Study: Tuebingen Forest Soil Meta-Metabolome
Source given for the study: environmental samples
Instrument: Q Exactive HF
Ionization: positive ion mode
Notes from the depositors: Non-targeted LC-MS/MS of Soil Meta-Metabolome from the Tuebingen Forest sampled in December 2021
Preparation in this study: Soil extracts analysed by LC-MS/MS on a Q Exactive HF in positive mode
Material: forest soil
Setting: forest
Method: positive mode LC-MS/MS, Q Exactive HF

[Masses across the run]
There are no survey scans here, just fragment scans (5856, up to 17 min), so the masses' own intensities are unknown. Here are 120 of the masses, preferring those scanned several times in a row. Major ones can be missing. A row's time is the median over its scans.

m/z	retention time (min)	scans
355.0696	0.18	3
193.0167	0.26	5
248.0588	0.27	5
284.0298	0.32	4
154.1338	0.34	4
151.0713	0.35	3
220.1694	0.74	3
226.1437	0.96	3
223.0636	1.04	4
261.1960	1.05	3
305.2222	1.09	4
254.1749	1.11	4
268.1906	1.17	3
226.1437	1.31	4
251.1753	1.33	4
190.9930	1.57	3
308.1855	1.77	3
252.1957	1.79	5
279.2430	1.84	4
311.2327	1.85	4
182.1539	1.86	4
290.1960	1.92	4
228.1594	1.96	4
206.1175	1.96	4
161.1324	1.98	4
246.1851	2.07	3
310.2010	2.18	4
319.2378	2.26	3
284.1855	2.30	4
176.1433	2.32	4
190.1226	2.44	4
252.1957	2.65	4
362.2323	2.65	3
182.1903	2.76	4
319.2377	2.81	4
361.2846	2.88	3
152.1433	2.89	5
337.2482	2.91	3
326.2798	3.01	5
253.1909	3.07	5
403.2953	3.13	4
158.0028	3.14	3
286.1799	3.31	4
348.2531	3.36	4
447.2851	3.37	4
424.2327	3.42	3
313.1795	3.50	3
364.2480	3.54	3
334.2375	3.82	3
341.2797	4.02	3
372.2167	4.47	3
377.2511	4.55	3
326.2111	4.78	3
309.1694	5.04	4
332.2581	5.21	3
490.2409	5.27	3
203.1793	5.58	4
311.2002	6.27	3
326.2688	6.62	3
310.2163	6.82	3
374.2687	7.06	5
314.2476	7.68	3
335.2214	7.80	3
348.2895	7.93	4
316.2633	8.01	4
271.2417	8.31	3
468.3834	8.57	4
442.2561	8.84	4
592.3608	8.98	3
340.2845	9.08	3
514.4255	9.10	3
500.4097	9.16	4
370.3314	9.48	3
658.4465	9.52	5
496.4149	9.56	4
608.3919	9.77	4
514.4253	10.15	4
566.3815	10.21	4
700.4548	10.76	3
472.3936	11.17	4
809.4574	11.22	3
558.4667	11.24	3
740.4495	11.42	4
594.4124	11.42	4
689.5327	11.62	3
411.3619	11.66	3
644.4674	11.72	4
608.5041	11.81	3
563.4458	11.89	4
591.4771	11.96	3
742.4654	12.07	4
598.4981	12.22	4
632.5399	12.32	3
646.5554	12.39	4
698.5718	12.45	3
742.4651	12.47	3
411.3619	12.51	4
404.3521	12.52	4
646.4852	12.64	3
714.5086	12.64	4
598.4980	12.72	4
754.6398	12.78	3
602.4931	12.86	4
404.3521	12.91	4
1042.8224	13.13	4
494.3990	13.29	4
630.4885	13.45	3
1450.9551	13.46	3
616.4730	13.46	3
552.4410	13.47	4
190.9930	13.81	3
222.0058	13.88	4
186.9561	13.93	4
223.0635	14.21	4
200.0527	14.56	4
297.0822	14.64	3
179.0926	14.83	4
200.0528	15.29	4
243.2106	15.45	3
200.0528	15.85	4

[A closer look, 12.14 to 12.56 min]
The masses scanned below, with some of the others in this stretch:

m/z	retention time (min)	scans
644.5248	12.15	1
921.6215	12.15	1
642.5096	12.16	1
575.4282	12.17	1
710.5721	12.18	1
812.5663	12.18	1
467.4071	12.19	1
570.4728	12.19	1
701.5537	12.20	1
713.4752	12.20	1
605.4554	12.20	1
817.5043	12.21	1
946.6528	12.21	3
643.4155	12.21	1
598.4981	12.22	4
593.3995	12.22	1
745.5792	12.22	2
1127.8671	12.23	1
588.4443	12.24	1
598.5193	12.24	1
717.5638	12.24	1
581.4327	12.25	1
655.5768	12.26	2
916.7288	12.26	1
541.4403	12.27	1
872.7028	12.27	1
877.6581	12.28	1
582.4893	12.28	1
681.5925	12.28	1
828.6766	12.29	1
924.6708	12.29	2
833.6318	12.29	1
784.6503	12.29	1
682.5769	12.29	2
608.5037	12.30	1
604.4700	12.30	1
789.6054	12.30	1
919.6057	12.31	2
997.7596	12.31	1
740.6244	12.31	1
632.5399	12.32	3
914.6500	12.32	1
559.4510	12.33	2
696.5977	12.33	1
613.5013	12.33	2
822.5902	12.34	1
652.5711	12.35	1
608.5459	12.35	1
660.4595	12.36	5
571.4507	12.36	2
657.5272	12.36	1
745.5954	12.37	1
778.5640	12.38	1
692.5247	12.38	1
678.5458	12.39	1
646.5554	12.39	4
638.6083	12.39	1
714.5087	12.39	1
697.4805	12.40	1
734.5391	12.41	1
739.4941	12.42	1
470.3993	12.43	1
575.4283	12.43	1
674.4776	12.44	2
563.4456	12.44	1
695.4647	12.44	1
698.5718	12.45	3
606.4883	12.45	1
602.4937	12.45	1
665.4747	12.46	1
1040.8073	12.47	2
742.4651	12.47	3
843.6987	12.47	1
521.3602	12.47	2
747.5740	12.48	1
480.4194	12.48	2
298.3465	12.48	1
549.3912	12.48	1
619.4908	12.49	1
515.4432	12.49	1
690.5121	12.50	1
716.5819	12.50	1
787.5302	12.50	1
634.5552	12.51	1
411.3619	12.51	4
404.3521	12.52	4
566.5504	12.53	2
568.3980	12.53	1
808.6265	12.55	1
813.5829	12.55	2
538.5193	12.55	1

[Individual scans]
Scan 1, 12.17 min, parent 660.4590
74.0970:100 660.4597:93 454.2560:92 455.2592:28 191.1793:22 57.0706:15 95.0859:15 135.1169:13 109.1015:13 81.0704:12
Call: By mass alone: 109.1015 C8H13+, 95.0859 C7H11+, 81.0704 C6H9+. No formula scored well. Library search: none.

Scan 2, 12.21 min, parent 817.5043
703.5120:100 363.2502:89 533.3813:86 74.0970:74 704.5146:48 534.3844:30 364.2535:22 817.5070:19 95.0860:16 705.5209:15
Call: By mass alone: 95.0860 C7H11+. No formula scored well. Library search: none.

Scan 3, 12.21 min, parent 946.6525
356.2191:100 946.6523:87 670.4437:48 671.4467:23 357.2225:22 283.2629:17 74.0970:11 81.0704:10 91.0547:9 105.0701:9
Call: By mass alone: 105.0701 C8H9+, 91.0547 C7H7+, 81.0704 C6H9+, 74.0970 C4H12N+. No formula scored well. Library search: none.

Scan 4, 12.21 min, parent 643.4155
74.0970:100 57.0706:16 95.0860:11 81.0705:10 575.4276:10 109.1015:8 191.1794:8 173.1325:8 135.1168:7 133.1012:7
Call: By mass alone: 109.1015 C8H13+, 95.0860 C7H11+. No formula scored well. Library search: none.

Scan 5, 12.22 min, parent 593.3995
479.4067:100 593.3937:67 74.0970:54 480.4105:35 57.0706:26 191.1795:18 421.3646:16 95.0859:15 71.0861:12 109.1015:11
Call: By mass alone: 109.1015 C8H13+, 95.0859 C7H11+. No formula scored well. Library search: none.

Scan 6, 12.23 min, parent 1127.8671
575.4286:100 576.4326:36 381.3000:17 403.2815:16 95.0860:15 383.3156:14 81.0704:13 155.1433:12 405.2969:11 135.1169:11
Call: Ion formula probably C66H120NaO12+. Another ion of the same compound would help confirm this. Some main peaks are unassigned, so the spectrum may be mixed.

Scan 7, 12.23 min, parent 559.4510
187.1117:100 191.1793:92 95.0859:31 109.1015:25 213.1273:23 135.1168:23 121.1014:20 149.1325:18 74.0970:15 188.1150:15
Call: The ion is best explained as C39H59O2+.
Fragment ions:
  95.0859: C7H11+
  109.1015: C8H13+
  187.1117: C13H15O+
  191.1793: C14H23+
  213.1273: C15H17O+

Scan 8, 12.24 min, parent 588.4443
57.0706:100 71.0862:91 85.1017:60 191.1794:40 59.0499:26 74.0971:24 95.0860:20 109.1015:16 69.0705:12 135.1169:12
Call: By mass alone: 109.1015 C8H13+, 95.0860 C7H11+, 85.1017 C6H13+. No formula scored well. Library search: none.

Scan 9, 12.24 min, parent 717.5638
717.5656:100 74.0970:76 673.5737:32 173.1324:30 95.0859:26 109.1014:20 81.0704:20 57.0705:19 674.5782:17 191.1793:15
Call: Losses from the precursor: CO2 to 673.5737. By mass alone: 109.1014 C8H13+, 95.0859 C7H11+, 81.0704 C6H9+. No formula scored well. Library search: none.

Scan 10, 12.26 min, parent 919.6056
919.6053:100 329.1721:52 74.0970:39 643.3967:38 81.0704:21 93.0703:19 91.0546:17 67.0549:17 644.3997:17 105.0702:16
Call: By mass alone: 105.0702 C8H9+, 93.0703 C7H9+, 91.0546 C7H7+, 81.0704 C6H9+. No formula scored well. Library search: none.

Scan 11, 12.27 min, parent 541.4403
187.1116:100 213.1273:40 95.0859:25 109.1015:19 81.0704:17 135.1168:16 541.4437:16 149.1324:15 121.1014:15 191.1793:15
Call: Candidate ion formulas, none certain: C39H57O+, score 0.76. Assuming C39H57O+: assigned product ions: 213.1273 C15H17O+, 191.1793 C14H23+, 187.1116 C13H15O+, 109.1015 C8H13+, 95.0859 C7H11+, 81.0704 C6H9+. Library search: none.

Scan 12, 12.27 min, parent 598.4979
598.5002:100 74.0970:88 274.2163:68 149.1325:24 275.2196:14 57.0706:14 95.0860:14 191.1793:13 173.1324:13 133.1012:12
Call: By mass alone: 95.0860 C7H11+. No formula scored well. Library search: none.

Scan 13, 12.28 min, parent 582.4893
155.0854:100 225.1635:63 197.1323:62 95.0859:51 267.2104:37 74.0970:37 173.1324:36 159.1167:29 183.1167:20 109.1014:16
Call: By mass alone: 155.0854 C12H11+, 109.1014 C8H13+, 95.0859 C7H11+, 74.0970 C4H12N+. Candidate ion formulas, none certain: C38H64NO3+, score 0.27. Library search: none.

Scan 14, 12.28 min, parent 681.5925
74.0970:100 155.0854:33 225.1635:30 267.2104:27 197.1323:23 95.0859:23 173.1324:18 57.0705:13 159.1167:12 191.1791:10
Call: Candidate ion formulas, none certain: C44H77N2O3+, score 0.64. If right, neutral C44H76N2O3, [M+H]+. Assuming C44H77N2O3+: fragment formulas: 267.2104 C20H27+, 225.1635 C17H21+, 197.1323 C15H17+, 191.1791 C14H23+, 155.0854 C12H11+, 95.0859 C7H11+, 74.0970 C4H12N+, 57.0705 C4H9+. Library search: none.

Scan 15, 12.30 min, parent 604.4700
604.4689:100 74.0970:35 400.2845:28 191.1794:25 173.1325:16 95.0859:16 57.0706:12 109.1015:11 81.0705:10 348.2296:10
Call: By mass alone: 109.1015 C8H13+, 95.0859 C7H11+. No formula scored well. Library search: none.

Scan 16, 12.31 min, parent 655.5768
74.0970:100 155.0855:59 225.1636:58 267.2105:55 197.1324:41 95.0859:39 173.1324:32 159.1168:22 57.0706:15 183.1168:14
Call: By mass alone: 155.0855 C12H11+, 95.0859 C7H11+. No formula scored well. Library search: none.

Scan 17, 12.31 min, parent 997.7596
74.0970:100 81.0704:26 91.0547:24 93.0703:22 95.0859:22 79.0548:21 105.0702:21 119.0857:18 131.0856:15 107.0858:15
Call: By mass alone: 119.0857 C9H11+, 107.0858 C8H11+, 105.0702 C8H9+, 95.0859 C7H11+, 93.0703 C7H9+, 91.0547 C7H7+, 81.0704 C6H9+. No formula scored well. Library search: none.

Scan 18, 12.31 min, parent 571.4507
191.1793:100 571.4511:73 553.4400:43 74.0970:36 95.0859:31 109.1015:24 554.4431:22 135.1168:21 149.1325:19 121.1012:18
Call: C40H59O2+; most likely C40H58O2 as [M+H]+. No structure assigned. Confidence 0.77.
Fragment ions:
  95.0859: C7H11+
  109.1015: C8H13+
  191.1793: C14H23+
  553.4400: C40H57O+ (loss of H2O)
  571.4511: precursor

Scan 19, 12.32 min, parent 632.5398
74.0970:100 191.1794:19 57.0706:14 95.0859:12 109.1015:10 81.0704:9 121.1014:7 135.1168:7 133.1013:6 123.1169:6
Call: By mass alone: 109.1015 C8H13+, 95.0859 C7H11+, 81.0704 C6H9+. No formula scored well. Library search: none.

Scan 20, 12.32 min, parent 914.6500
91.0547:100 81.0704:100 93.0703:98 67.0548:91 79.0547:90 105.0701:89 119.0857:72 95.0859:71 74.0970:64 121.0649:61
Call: By mass alone: 121.0649 C8H9O+, 119.0857 C9H11+, 105.0701 C8H9+, 95.0859 C7H11+, 93.0703 C7H9+, 91.0547 C7H7+, 81.0704 C6H9+, 79.0547 C6H7+, 74.0970 C4H12N+. No formula scored well. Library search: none.

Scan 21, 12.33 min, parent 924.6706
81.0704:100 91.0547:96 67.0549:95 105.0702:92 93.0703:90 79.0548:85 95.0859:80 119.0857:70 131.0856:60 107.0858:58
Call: Ion formula probably C50H95NNaO12+. Another ion of the same compound would help confirm this. Confidence 0.77.
Fragment ions:
  67.0549: C5H7+
  79.0548: C6H7+
  81.0704: C6H9+
  91.0547: C7H7+
  93.0703: C7H9+
  95.0859: C7H11+
  105.0702: C8H9+
  107.0858: C8H11+
  119.0857: C9H11+

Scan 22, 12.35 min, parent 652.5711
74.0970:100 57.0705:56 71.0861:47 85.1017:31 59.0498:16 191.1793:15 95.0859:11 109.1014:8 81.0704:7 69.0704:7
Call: Composition C36H78NO8+; not identified further. Confidence 0.95. Class: Organooxygen compounds.
Fragment ions:
  57.0705: C4H9+
  59.0498: C3H7O+
  69.0704: C5H9+
  71.0861: C5H11+
  81.0704: C6H9+
  85.1017: C6H13+
  95.0859: C7H11+
  109.1014: C8H13+
  191.1793: C14H23+

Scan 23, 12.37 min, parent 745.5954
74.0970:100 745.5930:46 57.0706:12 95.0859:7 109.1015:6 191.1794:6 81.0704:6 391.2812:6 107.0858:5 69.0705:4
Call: By mass alone: 109.1015 C8H13+, 95.0859 C7H11+. No formula scored well. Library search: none.

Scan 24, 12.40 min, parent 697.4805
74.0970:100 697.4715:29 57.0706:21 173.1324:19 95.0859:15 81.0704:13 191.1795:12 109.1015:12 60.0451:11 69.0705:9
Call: By mass alone: 109.1015 C8H13+, 95.0859 C7H11+, 81.0704 C6H9+. No formula scored well. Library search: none.

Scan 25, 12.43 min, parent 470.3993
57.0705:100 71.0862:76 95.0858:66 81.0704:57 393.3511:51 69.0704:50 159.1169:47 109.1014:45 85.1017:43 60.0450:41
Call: Composition C31H52NO2+; not identified further. Confidence 0.96.
Fragment ions:
  57.0705: C4H9+
  69.0704: C5H9+
  71.0862: C5H11+
  81.0704: C6H9+
  85.1017: C6H13+
  95.0858: C7H11+
  109.1014: C8H13+
  393.3511: C29H45+ (loss of C2H7NO2)

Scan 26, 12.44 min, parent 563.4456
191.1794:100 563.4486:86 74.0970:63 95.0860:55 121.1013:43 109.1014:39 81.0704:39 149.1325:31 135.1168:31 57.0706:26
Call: By mass alone: 109.1014 C8H13+, 95.0860 C7H11+, 81.0704 C6H9+. No formula scored well. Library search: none.

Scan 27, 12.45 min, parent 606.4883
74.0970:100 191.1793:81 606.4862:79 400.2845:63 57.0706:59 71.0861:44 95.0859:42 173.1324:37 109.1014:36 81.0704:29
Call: By mass alone: 109.1014 C8H13+, 95.0859 C7H11+, 81.0704 C6H9+. No formula scored well. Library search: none.

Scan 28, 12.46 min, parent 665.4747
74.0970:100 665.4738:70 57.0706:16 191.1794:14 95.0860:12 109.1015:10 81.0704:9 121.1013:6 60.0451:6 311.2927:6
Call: By mass alone: 109.1015 C8H13+, 95.0860 C7H11+, 81.0704 C6H9+. No formula scored well. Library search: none.

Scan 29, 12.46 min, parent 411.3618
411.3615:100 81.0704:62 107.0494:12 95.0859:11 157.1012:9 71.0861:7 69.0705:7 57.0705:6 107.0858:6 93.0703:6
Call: Composition C29H47O+; not identified further. Confidence 1.00.
Fragment ions:
  57.0705: C4H9+
  69.0705: C5H9+
  71.0861: C5H11+
  81.0704: C6H9+
  93.0703: C7H9+
  95.0859: C7H11+
  107.0494: C7H7O+
  107.0858: C8H11+
  411.3615: precursor

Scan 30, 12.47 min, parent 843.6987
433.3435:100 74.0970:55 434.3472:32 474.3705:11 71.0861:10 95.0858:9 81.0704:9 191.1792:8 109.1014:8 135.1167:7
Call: Ion formula probably C58H92NaO2+. Another ion of the same compound would help confirm this. Confidence 0.82.
Fragment ions:
  71.0861: C5H11+
  81.0704: C6H9+
  95.0858: C7H11+
  109.1014: C8H13+
  191.1792: C14H23+
  433.3435: C29H46NaO+

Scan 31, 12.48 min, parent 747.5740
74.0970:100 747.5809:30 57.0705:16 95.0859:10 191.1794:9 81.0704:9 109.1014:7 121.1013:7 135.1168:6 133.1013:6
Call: By mass alone: 109.1014 C8H13+, 95.0859 C7H11+, 81.0704 C6H9+. No formula scored well. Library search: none.

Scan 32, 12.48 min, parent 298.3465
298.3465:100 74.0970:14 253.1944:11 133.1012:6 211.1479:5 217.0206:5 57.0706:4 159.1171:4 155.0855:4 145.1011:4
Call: Composition C20H44N+; not identified further.

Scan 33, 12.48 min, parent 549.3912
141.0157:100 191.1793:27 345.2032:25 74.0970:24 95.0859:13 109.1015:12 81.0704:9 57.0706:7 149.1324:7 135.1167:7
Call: By mass alone: 109.1015 C8H13+, 95.0859 C7H11+. No formula scored well. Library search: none.

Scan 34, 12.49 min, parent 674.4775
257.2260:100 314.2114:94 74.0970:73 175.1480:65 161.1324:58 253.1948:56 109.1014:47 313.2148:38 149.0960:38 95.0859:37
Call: Candidate ion formulas, none certain: C43H64NO5+, score 0.66. Assuming C43H64NO5+: peaks explained: 314.2114 C20H28NO2+, 257.2260 C19H29+, 253.1948 C19H25+, 175.1480 C13H19+, 149.0960 C10H13O+, 109.1014 C8H13+, 95.0859 C7H11+, 74.0970 C4H12N+. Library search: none.

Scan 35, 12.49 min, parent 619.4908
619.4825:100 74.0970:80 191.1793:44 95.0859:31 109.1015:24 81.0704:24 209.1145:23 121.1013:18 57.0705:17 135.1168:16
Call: By mass alone: 109.1015 C8H13+, 95.0859 C7H11+, 81.0704 C6H9+, 74.0970 C4H12N+. No formula scored well. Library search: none.

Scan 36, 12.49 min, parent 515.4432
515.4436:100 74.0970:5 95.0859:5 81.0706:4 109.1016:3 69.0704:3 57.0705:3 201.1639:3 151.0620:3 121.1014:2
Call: C34H59O3+; most likely C34H58O3 as [M+H]+. No structure assigned. Confidence 0.76.
Fragment ions:
  57.0705: C4H9+
  69.0704: C5H9+
  81.0706: C6H9+
  95.0859: C7H11+
  109.1016: C8H13+
  201.1639: C15H21+
  515.4436: precursor

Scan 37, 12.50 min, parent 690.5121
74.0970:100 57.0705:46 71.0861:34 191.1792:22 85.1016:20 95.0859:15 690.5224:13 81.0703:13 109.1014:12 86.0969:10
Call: By mass alone: 109.1014 C8H13+, 95.0859 C7H11+, 86.0969 C5H12N+, 85.1016 C6H13+, 81.0703 C6H9+, 74.0970 C4H12N+. No formula scored well. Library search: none.

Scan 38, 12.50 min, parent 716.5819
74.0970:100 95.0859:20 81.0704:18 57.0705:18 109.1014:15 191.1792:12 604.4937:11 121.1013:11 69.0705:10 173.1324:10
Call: Candidate ion formulas, none certain: C44H78NO6+, score 0.81. Assuming C44H78NO6+: assigned product ions: 604.4937 C37H66NO5+, 191.1792 C14H23+, 109.1014 C8H13+, 95.0859 C7H11+, 81.0704 C6H9+, 69.0705 C5H9+, 57.0705 C4H9+. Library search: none.

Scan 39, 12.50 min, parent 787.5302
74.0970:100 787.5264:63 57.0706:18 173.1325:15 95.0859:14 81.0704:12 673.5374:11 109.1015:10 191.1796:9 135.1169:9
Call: By mass alone: 109.1015 C8H13+, 95.0859 C7H11+, 81.0704 C6H9+. No formula scored well. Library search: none.

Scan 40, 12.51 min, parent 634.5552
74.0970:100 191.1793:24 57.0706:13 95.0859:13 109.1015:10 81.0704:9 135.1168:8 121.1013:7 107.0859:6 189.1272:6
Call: By mass alone: 109.1015 C8H13+, 107.0859 C8H11+, 95.0859 C7H11+, 81.0704 C6H9+. No formula scored well. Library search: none.

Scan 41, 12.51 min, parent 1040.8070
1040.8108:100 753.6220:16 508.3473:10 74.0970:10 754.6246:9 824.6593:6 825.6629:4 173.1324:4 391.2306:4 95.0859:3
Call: By mass alone: 95.0859 C7H11+. No formula scored well. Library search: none.

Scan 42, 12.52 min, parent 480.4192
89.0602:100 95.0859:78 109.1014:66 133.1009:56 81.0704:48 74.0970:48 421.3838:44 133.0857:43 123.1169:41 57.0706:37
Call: Composition C33H54NO+; not identified further. Another ion of the same compound would help confirm this. Confidence 0.92.
Fragment ions:
  57.0706: C4H9+
  74.0970: C4H12N+
  81.0704: C6H9+
  95.0859: C7H11+
  109.1014: C8H13+
  421.3838: C31H49+ (loss of C2H5NO)

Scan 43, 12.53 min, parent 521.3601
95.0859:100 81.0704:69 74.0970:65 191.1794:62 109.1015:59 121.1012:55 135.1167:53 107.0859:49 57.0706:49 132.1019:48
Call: By mass alone: 132.1019 C6H14NO2+, 109.1015 C8H13+, 107.0859 C8H11+, 95.0859 C7H11+, 81.0704 C6H9+, 74.0970 C4H12N+. No formula scored well. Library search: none.

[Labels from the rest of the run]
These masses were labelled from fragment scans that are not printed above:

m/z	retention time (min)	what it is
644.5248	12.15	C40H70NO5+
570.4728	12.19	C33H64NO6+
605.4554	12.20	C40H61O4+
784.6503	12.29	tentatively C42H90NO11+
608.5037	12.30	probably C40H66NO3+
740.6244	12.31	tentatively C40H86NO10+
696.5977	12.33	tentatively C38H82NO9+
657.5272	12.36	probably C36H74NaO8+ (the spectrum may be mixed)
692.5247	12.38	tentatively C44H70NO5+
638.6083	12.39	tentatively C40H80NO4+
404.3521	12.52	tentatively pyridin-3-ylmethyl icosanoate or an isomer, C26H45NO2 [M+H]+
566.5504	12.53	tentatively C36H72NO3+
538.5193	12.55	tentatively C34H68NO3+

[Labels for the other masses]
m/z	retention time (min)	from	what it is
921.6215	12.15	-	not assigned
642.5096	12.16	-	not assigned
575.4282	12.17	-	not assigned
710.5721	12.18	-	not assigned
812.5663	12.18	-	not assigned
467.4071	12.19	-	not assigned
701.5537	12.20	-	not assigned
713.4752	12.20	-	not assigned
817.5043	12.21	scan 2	not assigned
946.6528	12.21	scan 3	not assigned
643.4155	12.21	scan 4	not assigned
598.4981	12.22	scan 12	not assigned
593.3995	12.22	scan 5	not assigned
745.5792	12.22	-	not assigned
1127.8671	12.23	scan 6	tentatively C66H120NaO12+ (the spectrum may be mixed)
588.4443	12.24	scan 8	not assigned
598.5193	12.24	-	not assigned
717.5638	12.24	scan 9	not assigned
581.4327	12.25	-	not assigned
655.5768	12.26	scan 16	not assigned
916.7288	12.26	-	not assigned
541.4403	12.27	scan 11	not assigned
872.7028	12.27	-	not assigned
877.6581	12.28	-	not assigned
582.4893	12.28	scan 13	not assigned
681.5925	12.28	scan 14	not assigned
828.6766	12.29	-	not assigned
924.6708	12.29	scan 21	tentatively C50H95NNaO12+
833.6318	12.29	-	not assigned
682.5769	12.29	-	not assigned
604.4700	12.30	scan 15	not assigned
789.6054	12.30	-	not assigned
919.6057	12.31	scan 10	not assigned
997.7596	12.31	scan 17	not assigned
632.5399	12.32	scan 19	not assigned
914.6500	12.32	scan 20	not assigned
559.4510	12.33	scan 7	C39H59O2+
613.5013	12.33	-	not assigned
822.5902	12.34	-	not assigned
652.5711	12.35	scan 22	C36H78NO8+
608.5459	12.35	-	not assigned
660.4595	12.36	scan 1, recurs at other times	not assigned (perhaps background, or a peak's tail)
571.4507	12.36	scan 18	probably C40H58O2 [M+H]+
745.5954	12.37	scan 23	not assigned
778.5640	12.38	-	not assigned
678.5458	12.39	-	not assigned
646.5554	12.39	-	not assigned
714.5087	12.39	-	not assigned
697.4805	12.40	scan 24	not assigned
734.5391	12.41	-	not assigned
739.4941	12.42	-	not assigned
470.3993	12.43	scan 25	C31H52NO2+
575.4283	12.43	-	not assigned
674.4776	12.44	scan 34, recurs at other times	not assigned (perhaps background, or a peak's tail)
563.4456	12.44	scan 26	not assigned
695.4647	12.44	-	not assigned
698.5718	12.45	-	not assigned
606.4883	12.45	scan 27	not assigned
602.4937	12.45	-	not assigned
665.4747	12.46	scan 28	not assigned
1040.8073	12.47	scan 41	not assigned
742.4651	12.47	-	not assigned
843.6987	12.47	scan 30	tentatively C58H92NaO2+
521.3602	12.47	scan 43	not assigned
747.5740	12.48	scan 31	not assigned
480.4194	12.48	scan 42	probably C33H54NO+
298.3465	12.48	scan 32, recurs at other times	probably C20H44N+ (perhaps background, or a peak's tail)
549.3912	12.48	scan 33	not assigned
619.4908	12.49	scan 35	not assigned
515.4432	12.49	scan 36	probably C34H58O3 [M+H]+
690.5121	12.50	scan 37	not assigned
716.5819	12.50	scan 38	not assigned
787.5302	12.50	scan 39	not assigned
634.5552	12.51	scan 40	not assigned
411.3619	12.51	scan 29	C29H47O+
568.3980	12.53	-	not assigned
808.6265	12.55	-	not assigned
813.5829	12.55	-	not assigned